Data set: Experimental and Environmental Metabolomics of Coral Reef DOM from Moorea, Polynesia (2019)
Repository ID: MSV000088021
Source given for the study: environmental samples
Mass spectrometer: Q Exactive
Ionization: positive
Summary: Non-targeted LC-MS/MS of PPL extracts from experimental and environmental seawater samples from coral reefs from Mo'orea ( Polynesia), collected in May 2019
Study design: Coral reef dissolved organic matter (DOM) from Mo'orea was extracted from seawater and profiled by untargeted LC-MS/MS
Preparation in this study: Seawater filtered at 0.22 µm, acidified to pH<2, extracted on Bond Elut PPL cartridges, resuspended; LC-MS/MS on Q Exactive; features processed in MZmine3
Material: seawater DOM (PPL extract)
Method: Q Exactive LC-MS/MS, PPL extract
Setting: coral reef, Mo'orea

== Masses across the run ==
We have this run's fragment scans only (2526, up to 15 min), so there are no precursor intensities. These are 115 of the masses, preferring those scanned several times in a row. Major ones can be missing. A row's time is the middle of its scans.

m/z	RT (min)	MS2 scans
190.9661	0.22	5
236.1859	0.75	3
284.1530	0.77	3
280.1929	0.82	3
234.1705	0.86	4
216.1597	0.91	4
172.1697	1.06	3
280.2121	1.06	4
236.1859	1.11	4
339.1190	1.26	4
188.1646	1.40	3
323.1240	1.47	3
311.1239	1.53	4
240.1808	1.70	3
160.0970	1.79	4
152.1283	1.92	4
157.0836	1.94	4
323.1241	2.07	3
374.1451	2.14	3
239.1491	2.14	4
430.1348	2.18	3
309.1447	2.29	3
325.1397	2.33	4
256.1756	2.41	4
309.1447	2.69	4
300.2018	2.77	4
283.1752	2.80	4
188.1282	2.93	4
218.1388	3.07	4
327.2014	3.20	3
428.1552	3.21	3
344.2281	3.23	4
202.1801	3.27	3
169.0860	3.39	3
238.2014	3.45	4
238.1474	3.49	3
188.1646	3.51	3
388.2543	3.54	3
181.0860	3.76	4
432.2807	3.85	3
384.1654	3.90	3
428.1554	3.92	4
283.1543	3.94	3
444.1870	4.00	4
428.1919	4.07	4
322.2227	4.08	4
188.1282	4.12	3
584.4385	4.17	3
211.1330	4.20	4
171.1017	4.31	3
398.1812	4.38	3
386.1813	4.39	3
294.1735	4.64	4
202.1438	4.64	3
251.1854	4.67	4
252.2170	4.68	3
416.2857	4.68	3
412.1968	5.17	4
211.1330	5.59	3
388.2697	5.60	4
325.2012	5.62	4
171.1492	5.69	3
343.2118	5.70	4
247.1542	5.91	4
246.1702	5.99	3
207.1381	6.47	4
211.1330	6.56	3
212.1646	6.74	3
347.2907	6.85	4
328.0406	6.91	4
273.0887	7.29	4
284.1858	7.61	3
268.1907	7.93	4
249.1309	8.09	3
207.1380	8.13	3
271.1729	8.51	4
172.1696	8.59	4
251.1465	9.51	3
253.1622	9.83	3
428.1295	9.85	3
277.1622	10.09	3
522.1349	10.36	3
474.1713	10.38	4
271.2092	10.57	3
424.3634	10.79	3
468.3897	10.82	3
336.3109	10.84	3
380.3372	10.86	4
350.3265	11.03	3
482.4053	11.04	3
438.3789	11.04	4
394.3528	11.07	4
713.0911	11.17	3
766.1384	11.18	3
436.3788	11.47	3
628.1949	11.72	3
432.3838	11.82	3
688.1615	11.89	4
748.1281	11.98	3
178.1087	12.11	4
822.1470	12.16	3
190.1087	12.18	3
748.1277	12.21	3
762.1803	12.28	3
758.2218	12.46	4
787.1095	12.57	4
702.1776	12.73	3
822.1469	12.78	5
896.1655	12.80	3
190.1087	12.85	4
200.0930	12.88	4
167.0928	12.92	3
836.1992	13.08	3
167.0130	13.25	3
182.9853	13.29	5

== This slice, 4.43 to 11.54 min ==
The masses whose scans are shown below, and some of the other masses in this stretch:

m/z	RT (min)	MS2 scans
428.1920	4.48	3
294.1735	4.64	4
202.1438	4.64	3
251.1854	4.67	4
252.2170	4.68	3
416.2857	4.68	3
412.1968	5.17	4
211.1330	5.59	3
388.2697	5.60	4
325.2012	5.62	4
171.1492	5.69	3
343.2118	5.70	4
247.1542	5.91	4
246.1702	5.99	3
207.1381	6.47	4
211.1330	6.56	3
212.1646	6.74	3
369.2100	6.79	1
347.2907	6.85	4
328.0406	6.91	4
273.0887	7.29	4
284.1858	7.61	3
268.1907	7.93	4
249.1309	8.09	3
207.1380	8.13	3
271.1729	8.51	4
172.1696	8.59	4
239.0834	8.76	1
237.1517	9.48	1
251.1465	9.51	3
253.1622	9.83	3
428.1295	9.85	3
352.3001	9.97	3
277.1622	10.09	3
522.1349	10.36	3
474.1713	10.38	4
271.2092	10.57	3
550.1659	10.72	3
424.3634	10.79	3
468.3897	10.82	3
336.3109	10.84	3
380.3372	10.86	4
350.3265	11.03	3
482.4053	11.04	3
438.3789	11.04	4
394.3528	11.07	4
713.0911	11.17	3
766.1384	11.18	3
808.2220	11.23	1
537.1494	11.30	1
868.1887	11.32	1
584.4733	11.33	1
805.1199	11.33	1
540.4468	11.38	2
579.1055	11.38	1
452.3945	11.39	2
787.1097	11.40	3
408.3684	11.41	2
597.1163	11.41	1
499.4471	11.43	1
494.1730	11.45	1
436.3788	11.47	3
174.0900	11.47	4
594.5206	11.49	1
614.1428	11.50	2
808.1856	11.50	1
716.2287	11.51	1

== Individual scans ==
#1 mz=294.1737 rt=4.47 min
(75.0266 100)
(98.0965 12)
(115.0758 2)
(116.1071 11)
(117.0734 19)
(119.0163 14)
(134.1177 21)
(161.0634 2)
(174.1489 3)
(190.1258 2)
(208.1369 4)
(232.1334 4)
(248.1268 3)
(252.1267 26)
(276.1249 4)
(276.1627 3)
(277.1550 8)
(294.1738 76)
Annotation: Best ion formula, uncertain: C13H28NO4S+. (p = 0.75).
Annotated peaks: 294.1738 C13H28NO4S+ precursor; 252.1267 C10H22NO4S+ (loss of C3H6); 208.1369 C9H22NO2S+ (loss of C4H6O2); 134.1177 C6H16NO2+ (loss of C7H12O2S); 119.0163 C4H7O2S+ (loss of C9H21NO2); 117.0734 C6H13S+ (loss of C7H15NO4); 116.1071 C6H14NO+ (loss of C7H14O3S); 98.0965 C6H12N+ (loss of C7H16O4S); 75.0266 C3H7S+

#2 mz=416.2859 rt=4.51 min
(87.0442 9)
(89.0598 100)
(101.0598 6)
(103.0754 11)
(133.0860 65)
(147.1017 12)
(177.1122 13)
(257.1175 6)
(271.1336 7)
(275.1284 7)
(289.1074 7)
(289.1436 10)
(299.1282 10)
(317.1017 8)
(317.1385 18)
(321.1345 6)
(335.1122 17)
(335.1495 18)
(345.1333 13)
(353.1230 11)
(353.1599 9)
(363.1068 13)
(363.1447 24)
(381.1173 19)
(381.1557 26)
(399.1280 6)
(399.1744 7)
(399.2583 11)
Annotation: Best ion formula, uncertain: C18H42NO9+. (p = 0.57).
Annotated peaks: 399.2583 C18H39O9+ (loss of NH3); 177.1122 C8H17O4+; 147.1017 C7H15O3+; 133.0860 C6H13O3+; 103.0754 C5H11O2+; 101.0598 C5H9O2+; 89.0598 C4H9O2+; 87.0442 C4H7O2+

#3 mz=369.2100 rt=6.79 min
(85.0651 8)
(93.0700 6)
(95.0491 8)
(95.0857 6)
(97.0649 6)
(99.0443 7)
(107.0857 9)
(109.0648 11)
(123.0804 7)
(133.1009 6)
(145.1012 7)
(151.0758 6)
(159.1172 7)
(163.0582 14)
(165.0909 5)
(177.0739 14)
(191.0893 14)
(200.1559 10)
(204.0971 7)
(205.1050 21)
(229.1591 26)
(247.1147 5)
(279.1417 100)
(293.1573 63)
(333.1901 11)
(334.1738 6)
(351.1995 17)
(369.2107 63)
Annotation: Ranked ion formulas (unconfirmed): C20H33O4S+, score 0.86. Assuming C20H33O4S+: assigned ions: 351.1995 C20H31O3S+, 293.1573 C17H25O2S+, 279.1417 C16H23O2S+, 229.1591 C16H21O+, 205.1050 C13H17S+, 191.0893 C12H15S+, 177.0739 C11H13S+, 165.0909 C10H13O2+, 163.0582 C10H11S+, 159.1172 C12H15+, 151.0758 C9H11O2+, 145.1012 C11H13+, 133.1009 C10H13+, 123.0804 C8H11O+, 109.0648 C7H9O+, 107.0857 C8H11+, 99.0443 C5H7O2+, 97.0649 C6H9O+, 95.0857 C7H11+, 95.0491 C6H7O+, 93.0700 C7H9+, 85.0651 C5H9O+. Losses from the precursor: H2O to 351.1995, 2 H2O to 333.1901.

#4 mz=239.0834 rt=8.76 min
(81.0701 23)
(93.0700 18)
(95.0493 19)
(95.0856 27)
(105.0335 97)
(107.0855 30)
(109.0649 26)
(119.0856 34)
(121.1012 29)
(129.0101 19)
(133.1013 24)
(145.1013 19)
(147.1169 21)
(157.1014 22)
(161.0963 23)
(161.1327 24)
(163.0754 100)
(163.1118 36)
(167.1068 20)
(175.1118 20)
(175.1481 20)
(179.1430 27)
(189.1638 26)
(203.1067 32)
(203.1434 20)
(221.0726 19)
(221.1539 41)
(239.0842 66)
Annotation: Losses from the precursor: H2O to 221.0726, HCl to 203.1067. By mass alone: 163.1118 C11H15O+, 157.1014 C12H13+, 147.1169 C11H15+, 145.1013 C11H13+, 133.1013 C10H13+, 121.1012 C9H13+, 119.0856 C9H11+, 109.0649 C7H9O+, 107.0855 C8H11+, 95.0856 C7H11+, 95.0493 C6H7O+, 93.0700 C7H9+, 81.0701 C6H9+.

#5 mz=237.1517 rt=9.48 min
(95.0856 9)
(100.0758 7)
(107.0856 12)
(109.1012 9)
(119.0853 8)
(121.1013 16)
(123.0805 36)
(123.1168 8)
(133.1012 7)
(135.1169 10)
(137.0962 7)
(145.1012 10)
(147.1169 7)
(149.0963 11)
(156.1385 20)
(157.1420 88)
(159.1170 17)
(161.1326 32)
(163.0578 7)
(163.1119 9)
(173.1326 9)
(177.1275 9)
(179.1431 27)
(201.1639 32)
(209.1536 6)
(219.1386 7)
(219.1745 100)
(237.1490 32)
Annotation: Unknown.

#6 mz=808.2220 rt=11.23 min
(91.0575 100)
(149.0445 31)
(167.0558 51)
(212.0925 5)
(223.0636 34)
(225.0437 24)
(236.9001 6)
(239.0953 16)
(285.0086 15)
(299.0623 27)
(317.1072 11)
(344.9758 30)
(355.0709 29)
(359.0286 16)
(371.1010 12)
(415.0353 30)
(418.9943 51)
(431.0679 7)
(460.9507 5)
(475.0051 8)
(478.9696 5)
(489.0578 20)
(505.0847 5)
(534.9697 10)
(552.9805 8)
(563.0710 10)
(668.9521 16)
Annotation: Reads as siloxane background ion. (p = 0.95)

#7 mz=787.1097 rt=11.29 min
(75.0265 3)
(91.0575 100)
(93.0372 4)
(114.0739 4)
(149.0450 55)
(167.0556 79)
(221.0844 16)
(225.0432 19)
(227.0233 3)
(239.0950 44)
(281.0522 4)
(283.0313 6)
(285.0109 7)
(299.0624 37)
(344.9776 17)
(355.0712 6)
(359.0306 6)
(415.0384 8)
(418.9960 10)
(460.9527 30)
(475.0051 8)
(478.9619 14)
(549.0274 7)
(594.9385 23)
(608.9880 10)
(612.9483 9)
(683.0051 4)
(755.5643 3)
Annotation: Reads as siloxane background ion. (p = 0.95)

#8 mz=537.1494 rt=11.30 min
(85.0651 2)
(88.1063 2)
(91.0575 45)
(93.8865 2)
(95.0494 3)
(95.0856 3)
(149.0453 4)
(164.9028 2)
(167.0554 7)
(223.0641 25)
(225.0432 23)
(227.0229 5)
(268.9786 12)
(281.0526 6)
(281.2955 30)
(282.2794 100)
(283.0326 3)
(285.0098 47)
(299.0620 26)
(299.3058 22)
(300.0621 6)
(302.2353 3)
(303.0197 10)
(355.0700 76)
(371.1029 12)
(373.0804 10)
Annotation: Reads as siloxane background ion. (p = 0.95)

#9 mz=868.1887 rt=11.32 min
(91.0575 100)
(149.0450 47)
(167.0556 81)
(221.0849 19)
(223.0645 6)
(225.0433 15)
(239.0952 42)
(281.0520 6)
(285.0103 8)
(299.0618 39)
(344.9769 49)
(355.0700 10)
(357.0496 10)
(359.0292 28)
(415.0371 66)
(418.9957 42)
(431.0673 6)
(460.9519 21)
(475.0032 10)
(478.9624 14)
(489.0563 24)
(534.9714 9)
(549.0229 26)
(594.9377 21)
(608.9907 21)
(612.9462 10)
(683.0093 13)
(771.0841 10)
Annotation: Reads as siloxane background ion. (p = 0.95)

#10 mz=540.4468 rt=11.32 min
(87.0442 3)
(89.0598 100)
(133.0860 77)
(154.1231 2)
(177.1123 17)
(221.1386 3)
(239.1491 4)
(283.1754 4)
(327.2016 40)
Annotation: [M+NH4]+ of C28H58O8; a weak lead is CCCCCCCCCCCCCCOCCOCCOCCOCCOCCOCCOCCO or something close to it. (p = 0.61). Likely class: Organooxygen compounds.
Annotated peaks: 327.2016 C14H31O8+; 239.1491 C10H23O6+

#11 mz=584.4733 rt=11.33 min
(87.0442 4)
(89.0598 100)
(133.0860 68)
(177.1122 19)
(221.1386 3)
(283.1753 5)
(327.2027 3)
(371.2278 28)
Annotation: [M+NH4]+ of C30H62O9; a weak lead is CCCCCCCCCCCCCCOCCOCCOCCOCCOCCOCCOCCOCCO or something close to it. (p = 0.60). Likely class: Organooxygen compounds.
Annotated peaks: 371.2278 C16H35O9+; 283.1753 C12H27O7+; 177.1122 C8H17O4+; 133.0860 C6H13O3+; 89.0598 C4H9O2+

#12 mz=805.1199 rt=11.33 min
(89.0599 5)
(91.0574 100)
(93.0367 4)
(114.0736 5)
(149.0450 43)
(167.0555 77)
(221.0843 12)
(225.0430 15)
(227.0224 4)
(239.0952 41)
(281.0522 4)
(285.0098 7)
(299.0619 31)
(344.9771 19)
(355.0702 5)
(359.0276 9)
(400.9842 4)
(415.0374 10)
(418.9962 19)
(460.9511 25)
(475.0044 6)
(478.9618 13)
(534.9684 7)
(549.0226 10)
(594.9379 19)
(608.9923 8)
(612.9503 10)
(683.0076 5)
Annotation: Reads as siloxane background ion. (p = 0.95)

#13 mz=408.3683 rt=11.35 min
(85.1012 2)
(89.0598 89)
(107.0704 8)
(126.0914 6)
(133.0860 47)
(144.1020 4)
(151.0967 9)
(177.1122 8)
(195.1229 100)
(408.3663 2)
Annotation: [M+NH4]+ of C22H46O5; a weak lead is 2-[2-[2-(2-tetradecoxyethoxy)ethoxy]ethoxy]ethanol, CCCCCCCCCCCCCCOCCOCCOCCOCCO or something close to it. (p = 0.64). Likely class: Organooxygen compounds.
Annotated peaks: 408.3663 C22H50NO5+ precursor; 195.1229 C8H19O5+; 151.0967 C6H15O4+; 107.0704 C4H11O3+

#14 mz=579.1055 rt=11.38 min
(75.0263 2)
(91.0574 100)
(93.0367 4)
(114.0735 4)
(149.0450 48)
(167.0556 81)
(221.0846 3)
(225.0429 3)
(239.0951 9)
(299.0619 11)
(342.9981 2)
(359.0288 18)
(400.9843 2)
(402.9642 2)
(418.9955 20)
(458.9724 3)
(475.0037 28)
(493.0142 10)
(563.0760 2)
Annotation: Reads as siloxane background ion. (p = 0.95)

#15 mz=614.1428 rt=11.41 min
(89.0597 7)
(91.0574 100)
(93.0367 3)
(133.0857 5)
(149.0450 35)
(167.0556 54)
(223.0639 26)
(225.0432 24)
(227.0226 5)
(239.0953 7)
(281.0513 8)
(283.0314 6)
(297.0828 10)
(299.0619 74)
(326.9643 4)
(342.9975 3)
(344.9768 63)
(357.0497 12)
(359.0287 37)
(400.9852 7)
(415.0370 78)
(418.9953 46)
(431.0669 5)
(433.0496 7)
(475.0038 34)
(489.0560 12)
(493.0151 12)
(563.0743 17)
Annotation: Reads as siloxane background ion. (p = 0.95)

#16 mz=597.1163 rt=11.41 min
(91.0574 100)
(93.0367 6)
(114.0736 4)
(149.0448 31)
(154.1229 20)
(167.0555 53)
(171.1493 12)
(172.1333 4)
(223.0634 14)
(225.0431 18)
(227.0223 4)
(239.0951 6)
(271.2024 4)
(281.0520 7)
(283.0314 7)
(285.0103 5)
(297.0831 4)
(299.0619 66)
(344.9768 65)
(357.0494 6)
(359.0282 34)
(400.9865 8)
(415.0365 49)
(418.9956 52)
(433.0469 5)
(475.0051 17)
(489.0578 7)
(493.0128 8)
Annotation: Reads as siloxane background ion. (p = 0.95)

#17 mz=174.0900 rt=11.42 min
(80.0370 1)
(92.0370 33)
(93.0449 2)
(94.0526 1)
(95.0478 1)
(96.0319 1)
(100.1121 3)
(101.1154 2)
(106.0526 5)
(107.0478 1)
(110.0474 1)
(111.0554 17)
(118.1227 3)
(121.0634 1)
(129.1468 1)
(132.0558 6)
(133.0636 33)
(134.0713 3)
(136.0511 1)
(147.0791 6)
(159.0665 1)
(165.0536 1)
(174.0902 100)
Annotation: Losses from the precursor: HCN to 147.0791. By mass alone: 134.0713 C7H8N3+, 132.0558 C7H6N3+, 100.1121 C6H14N+.

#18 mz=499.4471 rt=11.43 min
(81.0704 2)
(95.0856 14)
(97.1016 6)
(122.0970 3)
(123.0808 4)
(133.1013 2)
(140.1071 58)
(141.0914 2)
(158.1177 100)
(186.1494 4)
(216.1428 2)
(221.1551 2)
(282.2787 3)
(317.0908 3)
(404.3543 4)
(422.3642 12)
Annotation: Likely the lipid CAR 22:1 (C29H55NO4, [M+NH4]+). (p = 0.73).
Annotated peaks: 422.3642 C26H48NO3+; 186.1494 C10H20NO2+; 158.1177 C8H16NO2+; 140.1071 C8H14NO+; 97.1016 C7H13+; 95.0856 C7H11+

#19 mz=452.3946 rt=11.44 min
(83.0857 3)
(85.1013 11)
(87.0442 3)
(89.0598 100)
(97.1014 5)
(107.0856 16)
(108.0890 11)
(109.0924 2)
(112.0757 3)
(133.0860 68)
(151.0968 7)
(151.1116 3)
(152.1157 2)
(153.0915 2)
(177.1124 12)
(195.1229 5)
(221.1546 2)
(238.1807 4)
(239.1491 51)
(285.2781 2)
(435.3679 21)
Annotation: [M+NH4]+ of C24H50O6; a weak lead is CCCCCCCCCCCCCCOCCOCCOCCOCCOCCO or something close to it. (p = 0.52). Likely class: Organooxygen compounds.
Candidates for C24H50O6 [M+NH4]+, with the chance of each: CCCCCCCCCCCCCCOCCOCCOCCOCCOCCO 22%; none of these 78%
Annotated peaks: 435.3679 C24H51O6+ (loss of NH3); 239.1491 C10H23O6+; 195.1229 C8H19O5+; 151.0968 C6H15O4+; 107.0856 C8H11+; 97.1014 C7H13+; 85.1013 C6H13+

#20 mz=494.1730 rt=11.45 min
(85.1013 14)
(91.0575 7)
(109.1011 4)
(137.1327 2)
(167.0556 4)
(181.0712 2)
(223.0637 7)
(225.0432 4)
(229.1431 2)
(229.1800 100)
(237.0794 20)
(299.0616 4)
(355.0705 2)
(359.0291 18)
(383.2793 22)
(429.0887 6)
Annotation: Reads as siloxane background ion. This scan alone may not settle the call. (p = 0.93)

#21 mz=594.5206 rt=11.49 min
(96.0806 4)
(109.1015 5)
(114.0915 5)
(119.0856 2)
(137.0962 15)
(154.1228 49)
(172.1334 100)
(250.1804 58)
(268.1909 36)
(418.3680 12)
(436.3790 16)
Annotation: Ranked ion formulas (unconfirmed): C35H68N3O4+, score 0.38. By mass alone: 172.1334 C9H18NO2+, 154.1228 C9H16NO+, 137.0962 C9H13O+, 114.0915 C6H12NO+, 109.1015 C8H13+.

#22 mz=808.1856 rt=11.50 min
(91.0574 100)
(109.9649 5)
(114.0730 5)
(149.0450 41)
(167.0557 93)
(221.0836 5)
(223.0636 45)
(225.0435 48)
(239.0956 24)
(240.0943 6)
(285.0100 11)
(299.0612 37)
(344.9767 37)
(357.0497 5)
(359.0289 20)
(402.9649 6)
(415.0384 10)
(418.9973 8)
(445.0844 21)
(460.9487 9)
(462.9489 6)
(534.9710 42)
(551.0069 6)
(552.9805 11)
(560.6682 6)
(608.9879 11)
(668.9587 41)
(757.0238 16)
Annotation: Reads as siloxane background ion. (p = 0.95)

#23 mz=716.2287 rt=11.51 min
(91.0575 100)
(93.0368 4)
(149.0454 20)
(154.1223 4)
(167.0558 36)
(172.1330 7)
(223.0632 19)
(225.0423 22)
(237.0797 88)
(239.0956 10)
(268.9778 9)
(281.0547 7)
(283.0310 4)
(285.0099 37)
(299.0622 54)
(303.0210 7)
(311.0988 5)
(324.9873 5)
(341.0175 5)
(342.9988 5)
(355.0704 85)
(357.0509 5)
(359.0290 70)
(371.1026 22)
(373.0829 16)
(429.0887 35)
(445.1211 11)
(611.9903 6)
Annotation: Reads as siloxane background ion. (p = 0.95)

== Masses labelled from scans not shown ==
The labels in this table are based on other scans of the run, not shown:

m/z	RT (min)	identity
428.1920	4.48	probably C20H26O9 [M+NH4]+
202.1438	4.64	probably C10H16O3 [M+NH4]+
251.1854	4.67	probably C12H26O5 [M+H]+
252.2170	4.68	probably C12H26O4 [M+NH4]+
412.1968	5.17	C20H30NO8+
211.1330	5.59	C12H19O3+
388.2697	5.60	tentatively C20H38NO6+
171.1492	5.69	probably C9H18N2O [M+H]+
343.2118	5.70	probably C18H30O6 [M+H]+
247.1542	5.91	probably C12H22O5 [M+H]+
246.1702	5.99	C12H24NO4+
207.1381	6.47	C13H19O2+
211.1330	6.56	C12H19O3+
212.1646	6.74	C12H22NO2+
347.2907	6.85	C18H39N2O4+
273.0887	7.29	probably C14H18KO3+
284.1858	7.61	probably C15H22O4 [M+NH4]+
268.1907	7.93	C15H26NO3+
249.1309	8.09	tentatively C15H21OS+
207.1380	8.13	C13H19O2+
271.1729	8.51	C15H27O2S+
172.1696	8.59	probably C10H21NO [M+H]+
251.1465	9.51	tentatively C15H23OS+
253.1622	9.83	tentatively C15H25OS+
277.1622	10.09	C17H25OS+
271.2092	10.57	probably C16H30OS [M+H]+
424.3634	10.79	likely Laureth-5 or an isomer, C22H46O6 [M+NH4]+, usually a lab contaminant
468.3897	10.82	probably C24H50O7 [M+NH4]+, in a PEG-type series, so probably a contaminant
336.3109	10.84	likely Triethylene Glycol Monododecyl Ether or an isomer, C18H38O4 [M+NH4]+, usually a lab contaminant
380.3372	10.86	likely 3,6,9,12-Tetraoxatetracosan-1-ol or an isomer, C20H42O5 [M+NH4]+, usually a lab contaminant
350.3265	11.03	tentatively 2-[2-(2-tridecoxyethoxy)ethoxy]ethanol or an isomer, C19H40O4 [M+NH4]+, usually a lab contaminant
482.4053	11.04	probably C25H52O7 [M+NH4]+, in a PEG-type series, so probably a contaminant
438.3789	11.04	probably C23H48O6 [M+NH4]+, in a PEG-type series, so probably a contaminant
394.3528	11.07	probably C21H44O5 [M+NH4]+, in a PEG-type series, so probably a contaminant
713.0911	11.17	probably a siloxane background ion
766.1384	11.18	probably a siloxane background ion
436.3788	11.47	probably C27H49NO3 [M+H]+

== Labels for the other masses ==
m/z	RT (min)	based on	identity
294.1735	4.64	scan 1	tentatively C13H28NO4S+
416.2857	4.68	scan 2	tentatively C18H42NO9+, in a PEG-type series, so probably a contaminant
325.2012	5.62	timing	probably [M+H-H2O]+ of the molecule that gives 343.2118 (C18H30O6)
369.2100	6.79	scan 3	unknown
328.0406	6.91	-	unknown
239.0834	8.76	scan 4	unknown
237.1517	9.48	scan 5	unknown
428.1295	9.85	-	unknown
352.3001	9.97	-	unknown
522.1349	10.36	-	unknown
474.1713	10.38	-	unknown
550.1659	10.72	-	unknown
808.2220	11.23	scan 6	probably a siloxane background ion
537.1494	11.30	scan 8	probably a siloxane background ion
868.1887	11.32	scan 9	probably a siloxane background ion
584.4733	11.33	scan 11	tentatively CCCCCCCCCCCCCCOCCOCCOCCOCCOCCOCCOCCOCCO or an isomer, C30H62O9 [M+NH4]+, usually a lab contaminant
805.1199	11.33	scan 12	probably a siloxane background ion
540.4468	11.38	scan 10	tentatively CCCCCCCCCCCCCCOCCOCCOCCOCCOCCOCCOCCO or an isomer, C28H58O8 [M+NH4]+, usually a lab contaminant
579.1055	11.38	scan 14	probably a siloxane background ion
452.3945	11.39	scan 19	tentatively CCCCCCCCCCCCCCOCCOCCOCCOCCOCCO or an isomer, C24H50O6 [M+NH4]+, usually a lab contaminant
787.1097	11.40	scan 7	probably a siloxane background ion
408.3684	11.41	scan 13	tentatively 2-[2-[2-(2-tetradecoxyethoxy)ethoxy]ethoxy]ethanol or an isomer, C22H46O5 [M+NH4]+, usually a lab contaminant
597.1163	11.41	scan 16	probably a siloxane background ion
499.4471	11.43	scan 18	likely CAR 22:1, C29H55NO4 [M+NH4]+
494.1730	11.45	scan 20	probably a siloxane background ion
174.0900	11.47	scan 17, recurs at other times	unknown (perhaps background, or a peak's tail)
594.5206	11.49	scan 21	unknown
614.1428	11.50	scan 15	probably a siloxane background ion
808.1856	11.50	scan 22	probably a siloxane background ion
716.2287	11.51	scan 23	probably a siloxane background ion

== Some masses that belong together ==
- At 5.70 min, 2 masses probably come from one molecule, C18H30O6: 343.2118 [M+H]+ and 325.2012 [M+H-H2O]+.